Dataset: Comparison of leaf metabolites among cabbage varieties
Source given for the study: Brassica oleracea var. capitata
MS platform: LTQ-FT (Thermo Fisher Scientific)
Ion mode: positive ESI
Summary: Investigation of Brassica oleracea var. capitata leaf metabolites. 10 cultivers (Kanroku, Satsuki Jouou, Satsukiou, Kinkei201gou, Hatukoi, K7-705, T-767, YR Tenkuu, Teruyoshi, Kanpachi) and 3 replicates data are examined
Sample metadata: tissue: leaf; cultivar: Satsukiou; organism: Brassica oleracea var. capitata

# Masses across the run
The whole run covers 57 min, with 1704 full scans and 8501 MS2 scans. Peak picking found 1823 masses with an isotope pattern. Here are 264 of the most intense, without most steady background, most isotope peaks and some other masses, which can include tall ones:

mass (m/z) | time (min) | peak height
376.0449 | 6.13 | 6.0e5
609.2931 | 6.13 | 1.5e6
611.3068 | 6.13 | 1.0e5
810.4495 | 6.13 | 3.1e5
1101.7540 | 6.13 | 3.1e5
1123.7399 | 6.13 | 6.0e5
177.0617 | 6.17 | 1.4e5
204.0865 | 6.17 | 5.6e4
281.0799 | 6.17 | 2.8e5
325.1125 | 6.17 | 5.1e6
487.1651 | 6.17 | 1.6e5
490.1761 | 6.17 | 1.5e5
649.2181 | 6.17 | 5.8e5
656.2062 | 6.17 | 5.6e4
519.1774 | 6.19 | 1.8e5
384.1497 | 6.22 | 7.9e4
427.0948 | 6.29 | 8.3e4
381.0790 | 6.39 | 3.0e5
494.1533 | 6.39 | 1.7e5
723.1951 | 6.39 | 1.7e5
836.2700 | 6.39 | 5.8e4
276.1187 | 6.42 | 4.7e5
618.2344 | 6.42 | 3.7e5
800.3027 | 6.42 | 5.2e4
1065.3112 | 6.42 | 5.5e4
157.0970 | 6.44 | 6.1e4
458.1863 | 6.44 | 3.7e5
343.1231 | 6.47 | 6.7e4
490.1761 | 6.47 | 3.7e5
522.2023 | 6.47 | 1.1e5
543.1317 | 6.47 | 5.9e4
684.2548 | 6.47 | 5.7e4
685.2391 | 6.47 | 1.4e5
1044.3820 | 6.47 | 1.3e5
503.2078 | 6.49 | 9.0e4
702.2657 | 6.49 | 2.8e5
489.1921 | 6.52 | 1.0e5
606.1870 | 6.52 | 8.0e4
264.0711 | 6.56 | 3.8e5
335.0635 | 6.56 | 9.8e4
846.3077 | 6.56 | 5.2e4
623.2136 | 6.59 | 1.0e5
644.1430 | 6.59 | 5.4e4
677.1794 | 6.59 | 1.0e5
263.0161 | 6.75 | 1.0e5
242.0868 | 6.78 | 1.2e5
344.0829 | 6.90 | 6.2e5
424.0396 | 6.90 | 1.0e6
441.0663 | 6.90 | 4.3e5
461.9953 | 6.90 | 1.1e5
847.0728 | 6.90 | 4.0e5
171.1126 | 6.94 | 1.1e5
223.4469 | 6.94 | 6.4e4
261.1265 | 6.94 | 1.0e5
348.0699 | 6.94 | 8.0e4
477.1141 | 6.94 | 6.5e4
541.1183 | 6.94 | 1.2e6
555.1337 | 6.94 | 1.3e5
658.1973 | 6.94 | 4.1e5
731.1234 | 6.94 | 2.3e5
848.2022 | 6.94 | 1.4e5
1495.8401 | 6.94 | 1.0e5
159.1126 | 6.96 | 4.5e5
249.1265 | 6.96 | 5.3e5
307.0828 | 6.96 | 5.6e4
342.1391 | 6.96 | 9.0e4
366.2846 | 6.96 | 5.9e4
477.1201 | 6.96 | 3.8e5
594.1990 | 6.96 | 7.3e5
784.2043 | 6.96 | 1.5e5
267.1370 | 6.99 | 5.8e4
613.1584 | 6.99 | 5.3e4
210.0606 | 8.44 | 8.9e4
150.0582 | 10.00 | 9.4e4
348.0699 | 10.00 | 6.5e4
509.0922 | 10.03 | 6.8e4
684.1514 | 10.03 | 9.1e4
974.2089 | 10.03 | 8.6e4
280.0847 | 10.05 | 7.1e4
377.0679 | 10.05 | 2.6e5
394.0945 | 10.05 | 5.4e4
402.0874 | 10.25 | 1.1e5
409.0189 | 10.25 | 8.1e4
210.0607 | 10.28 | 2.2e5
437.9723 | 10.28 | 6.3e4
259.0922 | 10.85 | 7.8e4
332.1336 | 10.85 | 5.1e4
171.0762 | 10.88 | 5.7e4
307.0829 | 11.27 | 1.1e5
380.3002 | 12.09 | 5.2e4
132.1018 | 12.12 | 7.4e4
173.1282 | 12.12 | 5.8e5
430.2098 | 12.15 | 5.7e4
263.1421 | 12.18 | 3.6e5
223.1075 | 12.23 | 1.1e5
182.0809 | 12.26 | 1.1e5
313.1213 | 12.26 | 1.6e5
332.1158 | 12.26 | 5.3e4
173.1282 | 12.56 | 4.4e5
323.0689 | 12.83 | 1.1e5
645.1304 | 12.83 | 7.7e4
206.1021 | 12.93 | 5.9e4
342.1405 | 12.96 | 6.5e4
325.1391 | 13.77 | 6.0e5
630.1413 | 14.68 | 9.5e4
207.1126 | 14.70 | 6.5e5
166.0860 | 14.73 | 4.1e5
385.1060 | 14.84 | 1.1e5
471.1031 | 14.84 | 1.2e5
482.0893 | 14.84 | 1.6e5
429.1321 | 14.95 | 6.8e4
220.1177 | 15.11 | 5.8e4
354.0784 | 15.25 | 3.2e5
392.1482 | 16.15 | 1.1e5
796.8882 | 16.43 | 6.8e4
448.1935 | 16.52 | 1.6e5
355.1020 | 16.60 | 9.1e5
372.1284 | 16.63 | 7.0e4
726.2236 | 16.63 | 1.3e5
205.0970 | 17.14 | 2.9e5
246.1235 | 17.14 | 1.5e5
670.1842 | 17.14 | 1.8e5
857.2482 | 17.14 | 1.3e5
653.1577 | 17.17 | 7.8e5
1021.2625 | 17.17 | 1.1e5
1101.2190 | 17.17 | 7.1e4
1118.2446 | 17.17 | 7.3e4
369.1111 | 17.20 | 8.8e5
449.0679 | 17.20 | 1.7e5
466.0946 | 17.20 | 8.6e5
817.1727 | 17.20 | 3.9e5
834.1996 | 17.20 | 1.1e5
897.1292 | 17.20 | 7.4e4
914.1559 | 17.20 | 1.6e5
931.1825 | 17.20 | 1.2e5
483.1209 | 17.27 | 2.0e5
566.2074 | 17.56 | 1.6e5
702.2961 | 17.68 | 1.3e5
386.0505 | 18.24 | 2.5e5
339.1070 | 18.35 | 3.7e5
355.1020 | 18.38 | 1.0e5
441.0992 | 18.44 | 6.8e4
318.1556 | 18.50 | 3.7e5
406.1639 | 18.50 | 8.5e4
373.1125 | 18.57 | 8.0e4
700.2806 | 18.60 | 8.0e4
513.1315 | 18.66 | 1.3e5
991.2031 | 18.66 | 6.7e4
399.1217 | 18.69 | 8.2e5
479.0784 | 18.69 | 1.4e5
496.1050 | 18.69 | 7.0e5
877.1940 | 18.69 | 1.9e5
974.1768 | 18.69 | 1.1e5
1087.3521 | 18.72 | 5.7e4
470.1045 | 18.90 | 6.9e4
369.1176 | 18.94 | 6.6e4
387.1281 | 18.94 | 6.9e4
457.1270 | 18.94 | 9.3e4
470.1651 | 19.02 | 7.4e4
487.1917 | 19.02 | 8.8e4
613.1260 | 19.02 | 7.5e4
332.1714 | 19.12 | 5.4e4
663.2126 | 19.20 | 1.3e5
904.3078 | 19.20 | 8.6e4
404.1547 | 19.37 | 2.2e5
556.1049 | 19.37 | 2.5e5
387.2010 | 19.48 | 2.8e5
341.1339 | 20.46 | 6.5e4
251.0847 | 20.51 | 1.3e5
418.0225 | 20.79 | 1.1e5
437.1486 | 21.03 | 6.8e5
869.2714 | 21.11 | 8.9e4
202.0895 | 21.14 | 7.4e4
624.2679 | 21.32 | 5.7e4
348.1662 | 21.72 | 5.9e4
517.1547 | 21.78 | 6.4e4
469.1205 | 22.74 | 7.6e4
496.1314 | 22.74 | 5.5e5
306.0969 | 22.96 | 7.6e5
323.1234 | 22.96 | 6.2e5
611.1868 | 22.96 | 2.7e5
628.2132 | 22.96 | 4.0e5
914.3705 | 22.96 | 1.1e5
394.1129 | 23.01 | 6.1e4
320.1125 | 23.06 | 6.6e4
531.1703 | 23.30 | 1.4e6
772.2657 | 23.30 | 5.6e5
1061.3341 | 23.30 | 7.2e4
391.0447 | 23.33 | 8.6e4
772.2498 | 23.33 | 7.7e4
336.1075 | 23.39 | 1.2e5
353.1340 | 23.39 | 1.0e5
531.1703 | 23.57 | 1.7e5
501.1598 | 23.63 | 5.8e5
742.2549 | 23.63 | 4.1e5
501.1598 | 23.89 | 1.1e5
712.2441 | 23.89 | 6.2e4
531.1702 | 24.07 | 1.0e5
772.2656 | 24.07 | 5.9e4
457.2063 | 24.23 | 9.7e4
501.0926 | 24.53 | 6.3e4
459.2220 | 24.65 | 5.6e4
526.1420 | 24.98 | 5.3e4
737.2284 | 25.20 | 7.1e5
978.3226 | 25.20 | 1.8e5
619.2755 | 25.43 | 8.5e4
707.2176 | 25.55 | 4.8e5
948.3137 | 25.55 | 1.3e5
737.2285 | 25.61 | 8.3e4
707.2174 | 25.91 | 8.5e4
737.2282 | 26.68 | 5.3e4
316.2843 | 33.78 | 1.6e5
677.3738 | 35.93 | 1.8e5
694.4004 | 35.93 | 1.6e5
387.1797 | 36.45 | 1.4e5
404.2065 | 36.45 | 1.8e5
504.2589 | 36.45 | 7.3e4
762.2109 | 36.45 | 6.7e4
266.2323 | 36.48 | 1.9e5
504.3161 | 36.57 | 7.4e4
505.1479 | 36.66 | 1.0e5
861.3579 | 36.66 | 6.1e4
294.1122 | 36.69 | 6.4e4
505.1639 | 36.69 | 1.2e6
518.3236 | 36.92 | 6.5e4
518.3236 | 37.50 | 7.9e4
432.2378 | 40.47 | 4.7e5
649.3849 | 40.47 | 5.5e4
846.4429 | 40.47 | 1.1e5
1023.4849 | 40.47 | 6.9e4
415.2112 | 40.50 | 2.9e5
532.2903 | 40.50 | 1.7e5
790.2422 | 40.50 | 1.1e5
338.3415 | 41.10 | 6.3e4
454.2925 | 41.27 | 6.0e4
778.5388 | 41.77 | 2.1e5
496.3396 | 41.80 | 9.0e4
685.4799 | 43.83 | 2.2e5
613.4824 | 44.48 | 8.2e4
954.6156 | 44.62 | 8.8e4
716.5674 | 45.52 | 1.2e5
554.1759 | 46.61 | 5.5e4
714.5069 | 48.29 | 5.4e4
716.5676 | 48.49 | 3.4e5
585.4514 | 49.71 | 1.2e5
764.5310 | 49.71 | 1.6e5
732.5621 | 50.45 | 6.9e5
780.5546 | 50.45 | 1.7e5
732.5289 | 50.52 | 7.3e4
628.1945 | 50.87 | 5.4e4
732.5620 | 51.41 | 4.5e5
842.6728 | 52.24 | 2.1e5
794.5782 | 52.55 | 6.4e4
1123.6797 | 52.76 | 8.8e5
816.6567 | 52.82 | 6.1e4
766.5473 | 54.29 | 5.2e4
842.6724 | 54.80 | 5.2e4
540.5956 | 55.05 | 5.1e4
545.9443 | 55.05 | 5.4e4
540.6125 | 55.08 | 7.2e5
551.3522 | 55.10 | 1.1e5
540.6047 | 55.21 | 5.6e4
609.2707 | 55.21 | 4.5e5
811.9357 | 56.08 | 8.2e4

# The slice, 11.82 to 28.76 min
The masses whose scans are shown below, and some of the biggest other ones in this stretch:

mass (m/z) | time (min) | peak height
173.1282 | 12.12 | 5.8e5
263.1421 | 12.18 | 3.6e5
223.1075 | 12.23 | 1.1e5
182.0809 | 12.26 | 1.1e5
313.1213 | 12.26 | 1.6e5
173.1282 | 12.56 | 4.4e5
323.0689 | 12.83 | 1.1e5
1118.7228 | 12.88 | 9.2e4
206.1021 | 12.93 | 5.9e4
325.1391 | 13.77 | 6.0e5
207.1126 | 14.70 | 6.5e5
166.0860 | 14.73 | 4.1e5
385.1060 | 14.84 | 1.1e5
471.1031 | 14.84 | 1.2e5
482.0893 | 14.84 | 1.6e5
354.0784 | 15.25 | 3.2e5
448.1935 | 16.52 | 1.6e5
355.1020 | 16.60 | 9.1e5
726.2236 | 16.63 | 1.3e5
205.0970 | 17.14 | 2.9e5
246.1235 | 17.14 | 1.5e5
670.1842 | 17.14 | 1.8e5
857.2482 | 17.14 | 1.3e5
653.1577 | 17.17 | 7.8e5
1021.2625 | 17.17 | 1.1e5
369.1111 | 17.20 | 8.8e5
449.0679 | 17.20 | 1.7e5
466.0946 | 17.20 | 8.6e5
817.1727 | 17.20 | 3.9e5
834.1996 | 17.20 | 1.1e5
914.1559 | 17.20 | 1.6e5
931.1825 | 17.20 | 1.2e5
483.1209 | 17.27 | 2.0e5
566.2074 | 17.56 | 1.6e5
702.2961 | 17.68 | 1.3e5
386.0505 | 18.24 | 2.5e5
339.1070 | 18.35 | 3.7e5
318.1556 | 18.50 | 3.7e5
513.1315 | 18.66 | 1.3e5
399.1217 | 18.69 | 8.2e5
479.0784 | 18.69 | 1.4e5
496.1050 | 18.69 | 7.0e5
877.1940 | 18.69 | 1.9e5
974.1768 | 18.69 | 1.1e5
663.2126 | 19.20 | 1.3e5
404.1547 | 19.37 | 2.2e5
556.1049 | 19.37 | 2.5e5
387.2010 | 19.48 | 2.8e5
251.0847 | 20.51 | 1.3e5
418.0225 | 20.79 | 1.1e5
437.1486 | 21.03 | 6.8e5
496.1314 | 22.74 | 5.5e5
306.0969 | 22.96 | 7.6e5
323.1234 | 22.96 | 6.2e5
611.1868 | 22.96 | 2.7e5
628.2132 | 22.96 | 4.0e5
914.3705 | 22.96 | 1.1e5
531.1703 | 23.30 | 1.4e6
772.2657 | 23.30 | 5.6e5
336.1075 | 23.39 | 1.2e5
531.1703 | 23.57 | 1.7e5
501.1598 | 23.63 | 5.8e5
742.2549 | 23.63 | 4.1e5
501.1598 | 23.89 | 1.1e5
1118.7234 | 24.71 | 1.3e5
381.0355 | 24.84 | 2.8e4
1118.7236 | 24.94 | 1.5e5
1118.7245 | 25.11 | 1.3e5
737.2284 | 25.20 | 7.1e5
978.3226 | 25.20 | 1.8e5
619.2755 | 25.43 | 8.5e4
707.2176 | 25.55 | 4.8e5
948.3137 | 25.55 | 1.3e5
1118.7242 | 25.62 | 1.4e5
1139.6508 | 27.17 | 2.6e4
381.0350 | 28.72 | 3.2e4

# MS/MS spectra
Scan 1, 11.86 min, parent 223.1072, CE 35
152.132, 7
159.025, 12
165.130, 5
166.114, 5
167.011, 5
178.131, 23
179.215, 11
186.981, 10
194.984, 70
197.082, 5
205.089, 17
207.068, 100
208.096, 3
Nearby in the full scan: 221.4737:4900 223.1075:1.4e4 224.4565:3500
Tentative composition C11H15N2O3+. Another ion of the same compound would help confirm this. Much of the strong signal is not assigned to this ion.

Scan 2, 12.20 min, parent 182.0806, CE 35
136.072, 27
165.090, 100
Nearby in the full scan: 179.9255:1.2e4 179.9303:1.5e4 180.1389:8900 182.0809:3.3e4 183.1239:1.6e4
Tentative composition C9H12NO3+. This scan alone may not settle the call. Much of the strong signal is not assigned to this ion.

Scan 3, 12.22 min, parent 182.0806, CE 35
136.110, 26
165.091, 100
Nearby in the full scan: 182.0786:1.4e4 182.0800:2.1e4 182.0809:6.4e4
Ion formula C9H12NO3+; adduct and structure open. This scan alone may not settle the call. Much of the strong signal is not assigned to this ion.

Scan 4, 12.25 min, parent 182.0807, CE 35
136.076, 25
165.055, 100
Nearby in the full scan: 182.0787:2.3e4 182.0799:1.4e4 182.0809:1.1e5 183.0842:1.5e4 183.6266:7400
Ion formula C9H12NO3+; adduct and structure open. This scan alone may not settle the call. Confidence 0.92.
Assigned peaks:
- 136.076: C8H10NO+
- 165.055: C9H9O3+
Ranked candidates for C9H11NO3 [M+H]+:
- 14% Tyrosine, NC(Cc1ccc(O)cc1)C(=O)O
- 86% none of these

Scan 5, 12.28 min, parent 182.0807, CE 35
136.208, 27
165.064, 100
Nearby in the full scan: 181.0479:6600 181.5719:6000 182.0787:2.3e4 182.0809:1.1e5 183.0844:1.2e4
Ion formula C9H12NO3+; adduct and structure open. This scan alone may not settle the call. Much of the strong signal is not assigned to this ion.

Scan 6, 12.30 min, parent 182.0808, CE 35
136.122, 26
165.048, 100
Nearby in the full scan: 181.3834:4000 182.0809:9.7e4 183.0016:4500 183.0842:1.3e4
Ion formula C9H12NO3+; adduct and structure open. This scan alone may not settle the call. Much of the strong signal is not assigned to this ion.

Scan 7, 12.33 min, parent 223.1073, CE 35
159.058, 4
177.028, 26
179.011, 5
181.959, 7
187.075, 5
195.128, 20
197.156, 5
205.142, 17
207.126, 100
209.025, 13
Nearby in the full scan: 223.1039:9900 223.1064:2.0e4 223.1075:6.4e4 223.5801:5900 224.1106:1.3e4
Tentative composition C11H15N2O3+. Another ion of the same compound would help confirm this. Much of the strong signal is not assigned to this ion.

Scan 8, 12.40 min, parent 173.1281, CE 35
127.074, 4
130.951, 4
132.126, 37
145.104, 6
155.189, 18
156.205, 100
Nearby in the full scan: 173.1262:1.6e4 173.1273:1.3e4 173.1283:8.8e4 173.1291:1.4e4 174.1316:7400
Tentative composition C8H17N2O2+. This scan alone may not settle the call. Much of the strong signal is not assigned to this ion.

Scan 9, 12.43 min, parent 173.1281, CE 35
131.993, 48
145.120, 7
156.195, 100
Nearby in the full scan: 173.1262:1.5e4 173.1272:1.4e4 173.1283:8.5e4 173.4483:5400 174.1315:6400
Ion formula C8H17N2O2+; adduct and structure open. This scan alone may not settle the call. Much of the strong signal is not assigned to this ion.

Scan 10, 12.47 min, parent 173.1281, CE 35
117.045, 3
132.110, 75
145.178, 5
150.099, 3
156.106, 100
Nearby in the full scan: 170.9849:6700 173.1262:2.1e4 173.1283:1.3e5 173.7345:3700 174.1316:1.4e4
Ion formula C8H17N2O2+; adduct and structure open. This scan alone may not settle the call. Much of the strong signal is not assigned to this ion.

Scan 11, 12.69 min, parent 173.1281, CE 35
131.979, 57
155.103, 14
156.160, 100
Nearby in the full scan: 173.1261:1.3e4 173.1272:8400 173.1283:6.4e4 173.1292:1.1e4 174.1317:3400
Tentative composition C8H17N2O2+. Another ion of the same compound would help confirm this. Much of the strong signal is not assigned to this ion.

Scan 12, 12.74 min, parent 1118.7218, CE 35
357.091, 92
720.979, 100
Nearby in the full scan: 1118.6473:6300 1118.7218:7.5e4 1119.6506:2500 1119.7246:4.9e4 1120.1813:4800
Tentative composition C60H96N9O11+. Another ion of the same compound would help confirm this. Much of the strong signal is not assigned to this ion.

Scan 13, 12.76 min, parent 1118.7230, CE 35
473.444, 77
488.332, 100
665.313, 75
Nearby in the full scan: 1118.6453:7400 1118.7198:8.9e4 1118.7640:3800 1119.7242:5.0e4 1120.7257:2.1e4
Tentative composition C60H96N9O11+. Another ion of the same compound would help confirm this. Confidence 0.82.

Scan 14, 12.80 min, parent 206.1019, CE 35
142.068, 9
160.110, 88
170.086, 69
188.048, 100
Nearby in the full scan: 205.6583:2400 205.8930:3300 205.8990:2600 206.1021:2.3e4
Tentative composition C8H16NO5+. This scan alone may not settle the call. Much of the strong signal is not assigned to this ion.

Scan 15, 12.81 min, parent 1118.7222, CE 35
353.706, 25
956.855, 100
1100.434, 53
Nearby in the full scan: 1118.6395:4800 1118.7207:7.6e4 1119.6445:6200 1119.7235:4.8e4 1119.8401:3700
Tentative composition C60H96N9O11+. Another ion of the same compound would help confirm this. Much of the strong signal is not assigned to this ion.

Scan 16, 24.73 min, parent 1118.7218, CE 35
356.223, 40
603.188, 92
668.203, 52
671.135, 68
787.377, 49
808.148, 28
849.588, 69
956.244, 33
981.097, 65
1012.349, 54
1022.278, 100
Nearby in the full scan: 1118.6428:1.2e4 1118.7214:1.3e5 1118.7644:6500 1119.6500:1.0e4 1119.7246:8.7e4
Tentative composition C60H96N9O11+. Another ion of the same compound would help confirm this. Much of the strong signal is not assigned to this ion.

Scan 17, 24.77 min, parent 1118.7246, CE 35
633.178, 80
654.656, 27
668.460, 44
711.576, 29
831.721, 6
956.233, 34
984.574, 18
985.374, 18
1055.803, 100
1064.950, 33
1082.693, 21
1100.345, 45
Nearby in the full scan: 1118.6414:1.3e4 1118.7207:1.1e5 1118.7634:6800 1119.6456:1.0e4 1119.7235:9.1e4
Tentative composition C60H96N9O11+. Another ion of the same compound would help confirm this. Much of the strong signal is not assigned to this ion.

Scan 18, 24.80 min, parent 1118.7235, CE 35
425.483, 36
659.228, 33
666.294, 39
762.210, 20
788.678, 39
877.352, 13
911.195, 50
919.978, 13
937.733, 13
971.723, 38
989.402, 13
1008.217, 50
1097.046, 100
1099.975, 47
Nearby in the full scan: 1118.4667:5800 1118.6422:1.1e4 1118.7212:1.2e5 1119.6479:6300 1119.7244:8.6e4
Tentative composition C60H96N9O11+. Another ion of the same compound would help confirm this. Much of the strong signal is not assigned to this ion.

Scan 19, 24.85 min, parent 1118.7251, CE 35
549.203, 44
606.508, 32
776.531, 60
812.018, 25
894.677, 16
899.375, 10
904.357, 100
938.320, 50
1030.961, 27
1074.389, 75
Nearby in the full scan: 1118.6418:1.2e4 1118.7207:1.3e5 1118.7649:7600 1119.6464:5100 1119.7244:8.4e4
Tentative composition C60H96N9O11+. Another ion of the same compound would help confirm this. Much of the strong signal is not assigned to this ion.

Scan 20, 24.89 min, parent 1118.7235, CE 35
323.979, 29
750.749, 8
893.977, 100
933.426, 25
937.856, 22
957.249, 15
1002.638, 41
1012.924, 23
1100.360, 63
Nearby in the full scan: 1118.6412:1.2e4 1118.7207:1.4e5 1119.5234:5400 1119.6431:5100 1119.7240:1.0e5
Tentative composition C60H96N9O11+. Another ion of the same compound would help confirm this. Much of the strong signal is not assigned to this ion.

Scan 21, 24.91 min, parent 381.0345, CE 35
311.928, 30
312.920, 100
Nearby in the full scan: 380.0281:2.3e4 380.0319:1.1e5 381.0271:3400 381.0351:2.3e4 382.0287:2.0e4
Reads as inorganic or metal-containing ion. This scan alone may not settle the call. Confidence 0.78.

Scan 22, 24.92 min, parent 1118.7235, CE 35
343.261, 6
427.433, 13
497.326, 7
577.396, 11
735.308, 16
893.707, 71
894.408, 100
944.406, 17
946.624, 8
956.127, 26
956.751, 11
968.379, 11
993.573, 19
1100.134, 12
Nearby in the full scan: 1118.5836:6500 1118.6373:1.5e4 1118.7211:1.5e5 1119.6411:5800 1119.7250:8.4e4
Tentative composition C60H96N9O11+. Another ion of the same compound would help confirm this. Much of the strong signal is not assigned to this ion.

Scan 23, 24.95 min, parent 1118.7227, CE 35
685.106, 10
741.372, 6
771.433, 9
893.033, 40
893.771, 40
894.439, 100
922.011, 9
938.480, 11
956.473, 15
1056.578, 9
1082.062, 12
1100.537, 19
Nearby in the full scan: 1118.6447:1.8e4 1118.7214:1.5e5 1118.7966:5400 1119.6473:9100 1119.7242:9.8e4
Tentative composition C60H96N9O11+. Another ion of the same compound would help confirm this. Much of the strong signal is not assigned to this ion.

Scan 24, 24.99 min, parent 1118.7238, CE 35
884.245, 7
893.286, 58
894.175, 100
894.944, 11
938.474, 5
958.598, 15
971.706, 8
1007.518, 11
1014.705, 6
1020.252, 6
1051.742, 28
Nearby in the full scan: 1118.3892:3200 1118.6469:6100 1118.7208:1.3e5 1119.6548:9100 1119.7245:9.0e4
Tentative composition C60H96N9O11+. Another ion of the same compound would help confirm this. Much of the strong signal is not assigned to this ion.

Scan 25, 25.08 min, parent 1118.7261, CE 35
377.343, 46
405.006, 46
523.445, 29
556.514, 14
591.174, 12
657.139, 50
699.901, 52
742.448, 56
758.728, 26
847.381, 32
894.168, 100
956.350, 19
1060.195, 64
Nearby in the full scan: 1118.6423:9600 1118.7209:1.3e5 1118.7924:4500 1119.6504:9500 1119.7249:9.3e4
Tentative composition C60H96N9O11+. Another ion of the same compound would help confirm this. Much of the strong signal is not assigned to this ion.

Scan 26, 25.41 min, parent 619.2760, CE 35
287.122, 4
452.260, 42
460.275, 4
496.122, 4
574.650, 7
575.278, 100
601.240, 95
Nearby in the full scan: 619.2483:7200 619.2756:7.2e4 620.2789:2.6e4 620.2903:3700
Tentative composition C33H39N4O8+. Confidence 0.55.
Assigned peaks:
- 452.260: C31H34NO2+
- 460.275: C32H34N3+

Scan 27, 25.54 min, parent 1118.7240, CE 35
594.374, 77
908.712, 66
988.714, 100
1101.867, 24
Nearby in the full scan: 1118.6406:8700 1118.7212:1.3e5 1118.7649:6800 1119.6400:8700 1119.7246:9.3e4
Tentative composition C60H96N9O11+. Another ion of the same compound would help confirm this.

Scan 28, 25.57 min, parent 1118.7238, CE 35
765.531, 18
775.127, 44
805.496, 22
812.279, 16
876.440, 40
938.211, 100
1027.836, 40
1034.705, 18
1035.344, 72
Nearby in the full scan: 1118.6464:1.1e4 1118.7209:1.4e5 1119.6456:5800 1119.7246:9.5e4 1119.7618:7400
Tentative composition C60H96N9O11+. Another ion of the same compound would help confirm this. Much of the strong signal is not assigned to this ion.

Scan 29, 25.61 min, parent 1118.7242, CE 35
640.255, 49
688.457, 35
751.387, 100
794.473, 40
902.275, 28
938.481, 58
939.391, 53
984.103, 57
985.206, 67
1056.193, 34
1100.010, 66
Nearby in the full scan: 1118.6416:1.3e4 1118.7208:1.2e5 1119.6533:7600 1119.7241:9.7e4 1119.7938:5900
Tentative composition C60H96N9O11+. Another ion of the same compound would help confirm this. Much of the strong signal is not assigned to this ion.

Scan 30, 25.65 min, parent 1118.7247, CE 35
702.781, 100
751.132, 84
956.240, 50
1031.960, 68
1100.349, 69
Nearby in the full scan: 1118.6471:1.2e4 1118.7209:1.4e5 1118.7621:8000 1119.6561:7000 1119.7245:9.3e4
Tentative composition C60H96N9O11+. Another ion of the same compound would help confirm this. Much of the strong signal is not assigned to this ion.

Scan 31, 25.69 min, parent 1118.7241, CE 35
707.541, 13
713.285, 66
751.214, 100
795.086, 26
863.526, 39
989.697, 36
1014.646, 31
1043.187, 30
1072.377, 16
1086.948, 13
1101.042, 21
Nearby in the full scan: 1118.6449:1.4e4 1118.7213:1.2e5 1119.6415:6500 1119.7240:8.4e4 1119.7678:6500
Tentative composition C60H96N9O11+. Another ion of the same compound would help confirm this. Much of the strong signal is not assigned to this ion.

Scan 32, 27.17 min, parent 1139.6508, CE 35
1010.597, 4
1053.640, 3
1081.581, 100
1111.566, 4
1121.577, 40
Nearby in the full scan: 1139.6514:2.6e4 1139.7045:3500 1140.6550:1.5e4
[M+K]+ of C60H92N8O11; a weak lead is Aureobasidin A, CCC(C)C1NC(=O)C2CCCN2C(=O)C(Cc2ccccc2)N(C)C(=O)C(Cc2ccccc2)NC(=O)C(C(C)C)N(C)C(=O)C(C(C)CC)OC(=O)C(C(C)(C)O)N(C)C(=O)C(CC(C)C)NC(=O)C(C(C)C)N(C)C1=O or something close to it. Another ion of the same compound would help confirm this. Confidence 0.52.
Assigned peaks:
- 1081.581: C56H82KN8O11+

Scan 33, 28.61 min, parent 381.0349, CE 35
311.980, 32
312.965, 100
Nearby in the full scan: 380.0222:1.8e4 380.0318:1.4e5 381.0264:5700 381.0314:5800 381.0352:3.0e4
Reads as inorganic or metal-containing ion. This scan alone may not settle the call. Confidence 0.78.

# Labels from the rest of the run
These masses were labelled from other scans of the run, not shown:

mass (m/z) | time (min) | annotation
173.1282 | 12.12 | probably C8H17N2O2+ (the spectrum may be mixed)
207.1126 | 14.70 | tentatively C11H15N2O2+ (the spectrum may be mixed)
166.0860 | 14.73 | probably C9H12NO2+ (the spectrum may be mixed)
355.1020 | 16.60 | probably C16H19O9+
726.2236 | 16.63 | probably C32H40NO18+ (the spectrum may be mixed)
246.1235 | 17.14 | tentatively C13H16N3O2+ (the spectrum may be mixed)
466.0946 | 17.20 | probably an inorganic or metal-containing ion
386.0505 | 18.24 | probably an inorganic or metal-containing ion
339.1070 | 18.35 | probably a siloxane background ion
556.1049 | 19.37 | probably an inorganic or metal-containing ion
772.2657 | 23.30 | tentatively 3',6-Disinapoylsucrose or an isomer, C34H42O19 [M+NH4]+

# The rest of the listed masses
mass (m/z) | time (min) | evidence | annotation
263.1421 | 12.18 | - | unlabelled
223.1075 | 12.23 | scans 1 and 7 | tentatively C11H15N2O3+ (the spectrum may be mixed)
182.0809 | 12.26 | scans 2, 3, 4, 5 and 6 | tentatively C9H12NO3+ (the spectrum may be mixed)
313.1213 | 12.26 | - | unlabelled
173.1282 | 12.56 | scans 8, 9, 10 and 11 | tentatively C8H17N2O2+ (the spectrum may be mixed)
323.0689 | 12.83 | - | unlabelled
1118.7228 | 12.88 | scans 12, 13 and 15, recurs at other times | tentatively C60H96N9O11+ (the spectrum may be mixed) (perhaps background, or a peak's tail)
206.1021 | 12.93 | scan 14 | tentatively C8H16NO5+ (the spectrum may be mixed)
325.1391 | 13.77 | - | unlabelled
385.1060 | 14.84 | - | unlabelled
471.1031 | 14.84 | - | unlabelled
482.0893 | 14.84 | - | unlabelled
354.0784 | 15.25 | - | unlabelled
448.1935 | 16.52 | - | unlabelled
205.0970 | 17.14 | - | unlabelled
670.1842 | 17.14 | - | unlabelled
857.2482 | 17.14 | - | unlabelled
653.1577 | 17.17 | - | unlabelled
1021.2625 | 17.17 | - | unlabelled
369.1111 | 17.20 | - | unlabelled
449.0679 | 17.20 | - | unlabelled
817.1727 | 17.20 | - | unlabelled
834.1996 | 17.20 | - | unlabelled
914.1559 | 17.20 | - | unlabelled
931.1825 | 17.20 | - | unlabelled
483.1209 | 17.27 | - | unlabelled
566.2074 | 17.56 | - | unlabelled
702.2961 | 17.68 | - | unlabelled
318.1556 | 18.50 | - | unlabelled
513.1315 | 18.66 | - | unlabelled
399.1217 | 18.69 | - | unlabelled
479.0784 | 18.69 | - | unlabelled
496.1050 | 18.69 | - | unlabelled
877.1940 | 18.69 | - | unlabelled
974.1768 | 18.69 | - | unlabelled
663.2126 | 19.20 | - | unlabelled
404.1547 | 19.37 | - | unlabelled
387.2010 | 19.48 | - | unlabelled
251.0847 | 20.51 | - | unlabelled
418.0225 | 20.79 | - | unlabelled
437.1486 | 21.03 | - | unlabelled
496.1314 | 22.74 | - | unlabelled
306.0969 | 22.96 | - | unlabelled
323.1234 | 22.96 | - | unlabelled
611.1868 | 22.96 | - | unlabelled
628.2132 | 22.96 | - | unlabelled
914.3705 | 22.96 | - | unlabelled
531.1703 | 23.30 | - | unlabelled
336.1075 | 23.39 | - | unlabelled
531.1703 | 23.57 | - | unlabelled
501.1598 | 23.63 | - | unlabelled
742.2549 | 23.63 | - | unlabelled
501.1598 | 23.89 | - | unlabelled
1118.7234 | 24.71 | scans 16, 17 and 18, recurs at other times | tentatively C60H96N9O11+ (the spectrum may be mixed) (perhaps background, or a peak's tail)
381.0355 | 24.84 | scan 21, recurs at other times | probably an inorganic or metal-containing ion (perhaps background, or a peak's tail)
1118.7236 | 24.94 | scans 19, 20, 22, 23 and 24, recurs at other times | tentatively C60H96N9O11+ (the spectrum may be mixed) (perhaps background, or a peak's tail)
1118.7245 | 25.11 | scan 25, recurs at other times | tentatively C60H96N9O11+ (the spectrum may be mixed) (perhaps background, or a peak's tail)
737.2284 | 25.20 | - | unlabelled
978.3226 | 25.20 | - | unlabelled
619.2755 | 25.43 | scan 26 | tentatively C33H39N4O8+
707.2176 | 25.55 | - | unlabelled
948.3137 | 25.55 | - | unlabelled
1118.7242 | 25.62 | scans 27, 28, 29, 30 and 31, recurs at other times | tentatively C60H96N9O11+ (perhaps background, or a peak's tail)
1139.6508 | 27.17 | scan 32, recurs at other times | tentatively Aureobasidin A or an isomer, C60H92N8O11 [M+K]+ (perhaps background, or a peak's tail)
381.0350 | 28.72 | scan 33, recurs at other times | probably an inorganic or metal-containing ion (perhaps background, or a peak's tail)